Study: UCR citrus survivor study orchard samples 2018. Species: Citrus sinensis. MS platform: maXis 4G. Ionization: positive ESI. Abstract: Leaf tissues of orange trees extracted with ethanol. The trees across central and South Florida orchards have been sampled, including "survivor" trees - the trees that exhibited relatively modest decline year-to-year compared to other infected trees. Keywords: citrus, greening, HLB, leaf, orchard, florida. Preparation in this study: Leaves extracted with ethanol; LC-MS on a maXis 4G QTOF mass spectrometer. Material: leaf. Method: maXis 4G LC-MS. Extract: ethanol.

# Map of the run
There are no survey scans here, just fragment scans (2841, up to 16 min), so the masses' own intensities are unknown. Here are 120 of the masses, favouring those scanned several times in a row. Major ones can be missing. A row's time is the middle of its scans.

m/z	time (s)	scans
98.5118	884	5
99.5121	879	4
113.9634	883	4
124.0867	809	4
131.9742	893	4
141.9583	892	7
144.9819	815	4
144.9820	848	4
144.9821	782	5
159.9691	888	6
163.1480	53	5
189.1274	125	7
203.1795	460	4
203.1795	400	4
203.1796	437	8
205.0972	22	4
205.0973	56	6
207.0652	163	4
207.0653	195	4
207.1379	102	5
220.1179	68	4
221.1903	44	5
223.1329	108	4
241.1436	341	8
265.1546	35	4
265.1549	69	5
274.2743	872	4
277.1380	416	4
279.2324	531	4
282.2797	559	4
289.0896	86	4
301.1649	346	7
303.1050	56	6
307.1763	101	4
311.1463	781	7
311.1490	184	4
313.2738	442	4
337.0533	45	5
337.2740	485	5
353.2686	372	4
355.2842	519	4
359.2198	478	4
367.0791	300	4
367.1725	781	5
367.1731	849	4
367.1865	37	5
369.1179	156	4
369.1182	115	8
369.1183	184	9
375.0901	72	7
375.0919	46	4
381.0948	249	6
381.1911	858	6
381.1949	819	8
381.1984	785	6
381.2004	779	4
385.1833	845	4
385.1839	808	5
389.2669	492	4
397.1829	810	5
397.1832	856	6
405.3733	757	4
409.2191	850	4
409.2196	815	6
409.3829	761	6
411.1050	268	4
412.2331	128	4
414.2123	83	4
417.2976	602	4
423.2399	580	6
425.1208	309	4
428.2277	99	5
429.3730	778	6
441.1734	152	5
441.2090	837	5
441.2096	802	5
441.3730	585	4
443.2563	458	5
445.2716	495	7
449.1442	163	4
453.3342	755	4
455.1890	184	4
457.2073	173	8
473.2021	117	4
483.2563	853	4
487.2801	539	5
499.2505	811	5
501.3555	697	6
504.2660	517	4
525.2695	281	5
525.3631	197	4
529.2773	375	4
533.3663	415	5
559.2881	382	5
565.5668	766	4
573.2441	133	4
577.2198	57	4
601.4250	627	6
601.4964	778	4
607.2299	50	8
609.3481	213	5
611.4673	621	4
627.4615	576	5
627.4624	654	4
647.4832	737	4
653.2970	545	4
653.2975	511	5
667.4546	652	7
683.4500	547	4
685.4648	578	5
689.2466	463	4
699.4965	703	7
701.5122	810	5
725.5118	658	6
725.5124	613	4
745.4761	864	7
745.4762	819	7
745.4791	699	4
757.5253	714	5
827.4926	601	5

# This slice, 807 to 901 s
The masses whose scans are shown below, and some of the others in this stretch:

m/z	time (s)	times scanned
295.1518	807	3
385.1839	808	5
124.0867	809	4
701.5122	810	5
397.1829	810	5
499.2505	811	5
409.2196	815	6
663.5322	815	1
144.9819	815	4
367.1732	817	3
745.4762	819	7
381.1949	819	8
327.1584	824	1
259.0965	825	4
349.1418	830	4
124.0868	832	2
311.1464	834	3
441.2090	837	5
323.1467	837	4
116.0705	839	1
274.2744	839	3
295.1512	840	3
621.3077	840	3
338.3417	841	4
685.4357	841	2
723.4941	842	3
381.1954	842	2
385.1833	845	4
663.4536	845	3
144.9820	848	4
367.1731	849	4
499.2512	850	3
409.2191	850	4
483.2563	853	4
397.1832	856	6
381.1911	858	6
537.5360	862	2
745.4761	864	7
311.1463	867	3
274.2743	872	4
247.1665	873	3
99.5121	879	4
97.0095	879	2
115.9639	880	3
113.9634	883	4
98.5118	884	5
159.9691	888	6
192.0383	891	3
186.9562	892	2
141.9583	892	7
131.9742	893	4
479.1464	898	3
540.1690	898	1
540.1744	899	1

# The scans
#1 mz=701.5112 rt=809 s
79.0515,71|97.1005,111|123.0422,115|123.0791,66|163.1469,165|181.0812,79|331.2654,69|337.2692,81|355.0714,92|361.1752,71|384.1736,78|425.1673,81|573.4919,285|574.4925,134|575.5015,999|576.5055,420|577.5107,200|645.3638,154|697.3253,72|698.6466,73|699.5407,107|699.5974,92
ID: Likely 1-palmitoyl-2-linoleoyl-glycero-3-phosphoethanol, CCCCCC=CCC=CCCCCCCCC(=O)OC(COC(=O)CCCCCCCCCCCCCCC)COP(=O)(O)OCC or a close isomer (C39H73O8P, [M+H]+). Likely class: Glycerophospholipids.
Candidates for C39H73O8P [M+H]+, with the chance of each: 1-palmitoyl-2-linoleoyl-glycero-3-phosphoethanol, CCCCCC=CCC=CCCCCCCCC(=O)OC(COC(=O)CCCCCCCCCCCCCCC)COP(=O)(O)OCC: 15% | CCCCCCCC=CCCCCCCCC(=O)OCC(COP(=O)(O)OCC)OC(=O)CCCCCCCC=CCCCCCCC: 10% | CCCCCC=CCCCCCCCC(=O)OCC(COP(=O)(O)OCC)OC(=O)CCCCCCCC=CCCCCCCCCC: 9% | CCCC=CCCCCCCCC(=O)OCC(COP(=O)(O)OCC)OC(=O)CCCCCCCCCC=CCCCCCCCCC: 3% | CCCCCCC=CCC=CCCCCCCCCCC(=O)OC(COC(=O)CCCCCCCCCCCC)COP(=O)(O)OCC: 3% | other: 60%
Annotated peaks: m/z 97.1005 C7H13+ | m/z 163.1469 C12H19+ | m/z 575.5015 C37H67O4+

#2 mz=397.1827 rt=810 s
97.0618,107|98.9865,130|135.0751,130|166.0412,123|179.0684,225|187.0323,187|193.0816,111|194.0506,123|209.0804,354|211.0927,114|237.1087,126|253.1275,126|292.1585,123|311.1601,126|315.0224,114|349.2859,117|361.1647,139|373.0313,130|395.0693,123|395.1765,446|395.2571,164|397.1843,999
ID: Best ion formula, uncertain: C18H30NaO8+. A better scan would help confirm this.

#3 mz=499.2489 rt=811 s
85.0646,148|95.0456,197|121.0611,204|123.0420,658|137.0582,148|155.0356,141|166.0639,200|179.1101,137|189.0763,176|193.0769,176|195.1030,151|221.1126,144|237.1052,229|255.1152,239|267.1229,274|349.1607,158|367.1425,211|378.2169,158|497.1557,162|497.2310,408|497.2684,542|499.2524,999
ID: Fragments with one fitting formula: 85.0646 C5H9O+.

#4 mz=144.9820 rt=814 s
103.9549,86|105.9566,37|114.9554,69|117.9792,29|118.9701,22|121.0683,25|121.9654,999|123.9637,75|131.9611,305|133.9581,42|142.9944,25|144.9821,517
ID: Likely inorganic or metal-containing ion.

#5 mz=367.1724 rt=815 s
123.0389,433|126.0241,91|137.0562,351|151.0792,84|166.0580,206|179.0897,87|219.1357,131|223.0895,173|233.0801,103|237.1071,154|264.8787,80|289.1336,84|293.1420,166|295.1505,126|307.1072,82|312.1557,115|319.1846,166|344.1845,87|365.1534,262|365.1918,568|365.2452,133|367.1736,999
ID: Best ion formula, uncertain: C17H28NaO7+. This spectrum alone may not be enough to confirm it.

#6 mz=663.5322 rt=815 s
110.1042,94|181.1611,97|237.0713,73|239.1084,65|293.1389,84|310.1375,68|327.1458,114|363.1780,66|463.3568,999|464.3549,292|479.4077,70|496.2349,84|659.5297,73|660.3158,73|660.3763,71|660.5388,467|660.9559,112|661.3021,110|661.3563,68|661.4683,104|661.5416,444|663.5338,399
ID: Best ion formula, uncertain: C42H72NaO4+. A better scan would help confirm this. Much of the strong signal is not assigned to this ion.

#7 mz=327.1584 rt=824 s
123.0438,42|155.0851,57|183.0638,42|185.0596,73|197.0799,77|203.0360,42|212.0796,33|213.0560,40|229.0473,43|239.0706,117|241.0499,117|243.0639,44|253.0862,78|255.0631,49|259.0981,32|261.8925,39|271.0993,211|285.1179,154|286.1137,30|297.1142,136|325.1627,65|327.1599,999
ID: The ion is C20H23O4+. A better scan would help confirm this.

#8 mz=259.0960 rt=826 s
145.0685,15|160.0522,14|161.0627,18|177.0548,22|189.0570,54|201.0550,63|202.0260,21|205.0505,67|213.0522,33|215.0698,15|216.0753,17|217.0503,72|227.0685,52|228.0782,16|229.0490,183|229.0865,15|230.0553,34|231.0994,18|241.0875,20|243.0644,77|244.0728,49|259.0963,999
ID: The ion is C15H15O4+. A better scan would help confirm this.
Candidates for C15H14O4 [M+H]+, with the chance of each: 5-Methoxyseselin, COc1cc2c(c3oc(=O)ccc13)C=CC(C)(C)O2: 9% | Alloxanthoxyletin, COc1cc2oc(=O)ccc2c2c1C=CC(C)(C)O2: 5% | other: 86%
Annotated peaks: m/z 177.0548 C10H9O3+ | m/z 201.0550 C12H9O3+ | m/z 202.0260 C11H6O4+• | m/z 215.0698 C13H11O3+ | m/z 229.0490 C13H9O4+ | m/z 229.0865 C14H13O3+ | m/z 243.0644 C14H11O4+ | m/z 244.0728 C14H12O4+• | m/z 259.0963 C15H15O4+ precursor

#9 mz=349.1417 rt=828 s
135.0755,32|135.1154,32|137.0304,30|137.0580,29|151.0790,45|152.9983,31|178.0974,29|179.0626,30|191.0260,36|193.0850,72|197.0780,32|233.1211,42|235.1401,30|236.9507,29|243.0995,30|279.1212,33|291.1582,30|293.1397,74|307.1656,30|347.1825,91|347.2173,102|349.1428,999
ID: Unassigned.

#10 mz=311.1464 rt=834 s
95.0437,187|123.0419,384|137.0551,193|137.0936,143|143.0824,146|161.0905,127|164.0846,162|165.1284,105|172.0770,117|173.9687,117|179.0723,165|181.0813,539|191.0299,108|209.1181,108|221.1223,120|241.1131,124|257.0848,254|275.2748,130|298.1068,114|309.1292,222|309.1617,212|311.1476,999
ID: Best ion formula, uncertain: C14H24NaO6+. A better scan would help confirm this.

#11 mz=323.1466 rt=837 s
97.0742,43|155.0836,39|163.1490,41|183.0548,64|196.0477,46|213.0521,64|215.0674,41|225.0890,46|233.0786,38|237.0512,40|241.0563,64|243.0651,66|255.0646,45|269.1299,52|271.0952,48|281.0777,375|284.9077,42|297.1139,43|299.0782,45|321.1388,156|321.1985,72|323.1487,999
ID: No annotation.

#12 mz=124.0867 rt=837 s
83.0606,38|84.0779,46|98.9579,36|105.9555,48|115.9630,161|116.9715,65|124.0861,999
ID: Best ion formula, uncertain: C6H10N3+. A better scan would help confirm this.

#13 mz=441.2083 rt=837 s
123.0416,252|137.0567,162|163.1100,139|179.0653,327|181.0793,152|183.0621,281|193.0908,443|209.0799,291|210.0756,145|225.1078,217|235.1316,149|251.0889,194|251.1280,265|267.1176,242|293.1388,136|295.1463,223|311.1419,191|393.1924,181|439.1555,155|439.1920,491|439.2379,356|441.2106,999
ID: Unassigned.

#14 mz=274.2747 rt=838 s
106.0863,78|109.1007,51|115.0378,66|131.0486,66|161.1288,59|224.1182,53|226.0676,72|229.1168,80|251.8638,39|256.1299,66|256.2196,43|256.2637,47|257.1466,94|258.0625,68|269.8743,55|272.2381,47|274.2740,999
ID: The ion is C16H36NO2+. A better scan would help confirm this.

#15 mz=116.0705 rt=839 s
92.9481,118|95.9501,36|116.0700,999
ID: The ion is C5H10NO2+. A better scan would help confirm this.

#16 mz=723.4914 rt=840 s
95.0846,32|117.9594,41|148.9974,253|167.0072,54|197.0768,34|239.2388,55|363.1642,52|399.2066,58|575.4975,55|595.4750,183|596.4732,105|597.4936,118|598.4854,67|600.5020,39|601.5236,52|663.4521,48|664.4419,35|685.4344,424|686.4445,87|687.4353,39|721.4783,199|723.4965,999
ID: Best ion formula, uncertain: C39H73NaO8P+. A better scan would help confirm this.

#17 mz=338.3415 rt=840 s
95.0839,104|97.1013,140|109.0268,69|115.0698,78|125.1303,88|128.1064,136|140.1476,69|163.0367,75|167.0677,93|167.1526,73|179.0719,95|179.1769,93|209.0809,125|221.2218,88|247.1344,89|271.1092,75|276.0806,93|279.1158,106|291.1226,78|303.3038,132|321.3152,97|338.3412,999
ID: Best ion formula, uncertain: C22H44NO+.

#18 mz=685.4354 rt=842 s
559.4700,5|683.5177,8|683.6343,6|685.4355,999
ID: Best ion formula, uncertain: C42H63NaO4P+. This ion alone may not settle the call.

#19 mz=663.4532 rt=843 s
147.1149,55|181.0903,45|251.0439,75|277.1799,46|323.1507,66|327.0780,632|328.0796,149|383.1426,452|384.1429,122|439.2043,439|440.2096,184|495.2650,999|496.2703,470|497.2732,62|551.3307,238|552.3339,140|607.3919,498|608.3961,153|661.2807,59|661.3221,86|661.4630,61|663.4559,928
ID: [M+H]+ of C42H63O4P, probably Tris(2,4-di-tert-butylphenyl)phosphate, CC(C)(C)c1ccc(OP(=O)(Oc2ccc(C(C)(C)C)cc2C(C)(C)C)Oc2ccc(C(C)(C)C)cc2C(C)(C)C)c(C(C)(C)C)c1. Likely class: Organic phosphoric acids and derivatives.
Candidates for C42H63O4P [M+H]+, with the chance of each: Tris(2,4-di-tert-butylphenyl)phosphate, CC(C)(C)c1ccc(OP(=O)(Oc2ccc(C(C)(C)C)cc2C(C)(C)C)Oc2ccc(C(C)(C)C)cc2C(C)(C)C)c(C(C)(C)C)c1: 80% | other: 20%
Annotated peaks: m/z 327.0780 C18H16O4P+ | m/z 439.2043 C26H32O4P+ | m/z 495.2650 C30H40O4P+ | m/z 552.3339 C34H49O4P+• | m/z 607.3919 C38H56O4P+ | m/z 663.4559 C42H64O4P+ precursor

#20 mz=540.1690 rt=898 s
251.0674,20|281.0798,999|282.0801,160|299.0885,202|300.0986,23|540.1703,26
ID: Best ion formula, uncertain: C30H28NaO8+. What was isolated is the M+1 isotope of that ion.

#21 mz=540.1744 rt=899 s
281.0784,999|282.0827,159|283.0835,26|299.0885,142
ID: Tentative formulas, best first: C28H27N3NaO7+, score 0.12.

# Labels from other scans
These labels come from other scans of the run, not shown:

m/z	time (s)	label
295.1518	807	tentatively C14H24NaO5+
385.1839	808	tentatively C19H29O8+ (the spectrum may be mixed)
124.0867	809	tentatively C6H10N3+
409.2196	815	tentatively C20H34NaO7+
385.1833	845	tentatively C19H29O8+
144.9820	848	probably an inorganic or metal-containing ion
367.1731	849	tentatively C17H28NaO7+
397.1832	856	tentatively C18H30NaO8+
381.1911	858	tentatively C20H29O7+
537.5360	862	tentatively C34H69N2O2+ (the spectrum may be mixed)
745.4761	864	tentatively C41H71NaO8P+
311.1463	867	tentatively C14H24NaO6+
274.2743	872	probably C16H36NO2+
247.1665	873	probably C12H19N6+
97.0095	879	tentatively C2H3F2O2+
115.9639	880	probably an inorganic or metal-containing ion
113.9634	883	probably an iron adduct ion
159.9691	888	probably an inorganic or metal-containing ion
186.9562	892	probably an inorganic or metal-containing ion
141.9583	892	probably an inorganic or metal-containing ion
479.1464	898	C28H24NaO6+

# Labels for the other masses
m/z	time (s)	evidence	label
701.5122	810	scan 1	likely 1-palmitoyl-2-linoleoyl-glycero-3-phosphoethanol or an isomer, C39H73O8P [M+H]+
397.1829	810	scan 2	tentatively C18H30NaO8+
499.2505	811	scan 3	unknown
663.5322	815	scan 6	tentatively C42H72NaO4+ (the spectrum may be mixed)
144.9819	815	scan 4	probably an inorganic or metal-containing ion
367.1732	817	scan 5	tentatively C17H28NaO7+
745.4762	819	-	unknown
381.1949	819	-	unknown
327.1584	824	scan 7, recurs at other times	probably C20H23O4+ (perhaps background, or a peak's tail)
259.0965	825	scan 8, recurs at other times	probably C15H15O4+ (perhaps background, or a peak's tail)
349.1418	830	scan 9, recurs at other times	unknown (perhaps background, or a peak's tail)
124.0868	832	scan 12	tentatively C6H10N3+
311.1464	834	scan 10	tentatively C14H24NaO6+
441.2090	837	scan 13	unknown
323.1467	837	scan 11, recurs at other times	unknown (perhaps background, or a peak's tail)
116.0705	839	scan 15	probably C5H10NO2+
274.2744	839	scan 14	probably C16H36NO2+
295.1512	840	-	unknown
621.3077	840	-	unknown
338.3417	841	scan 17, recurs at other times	tentatively C22H44NO+ (perhaps background, or a peak's tail)
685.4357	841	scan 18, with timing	probably [M+Na]+ of the molecule that gives 663.4536 (likely Tris(2,4-di-tert-butylphenyl)phosphate), usually a lab contaminant
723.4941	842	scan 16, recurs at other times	tentatively C39H73NaO8P+ (perhaps background, or a peak's tail)
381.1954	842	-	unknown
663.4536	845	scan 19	likely Tris(2,4-di-tert-butylphenyl)phosphate, C42H63O4P [M+H]+, usually a lab contaminant
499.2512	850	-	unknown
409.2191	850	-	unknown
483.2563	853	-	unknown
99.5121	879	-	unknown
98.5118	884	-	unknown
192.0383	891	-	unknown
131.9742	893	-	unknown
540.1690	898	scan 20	perhaps an isotope peak of C30H28NaO8+
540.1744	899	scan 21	unknown

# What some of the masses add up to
- At 845 s, 2 masses probably come from one molecule, likely Tris(2,4-di-tert-butylphenyl)phosphate (C42H63O4P), usually a lab contaminant: 663.4536 [M+H]+ and 685.4357 [M+Na]+.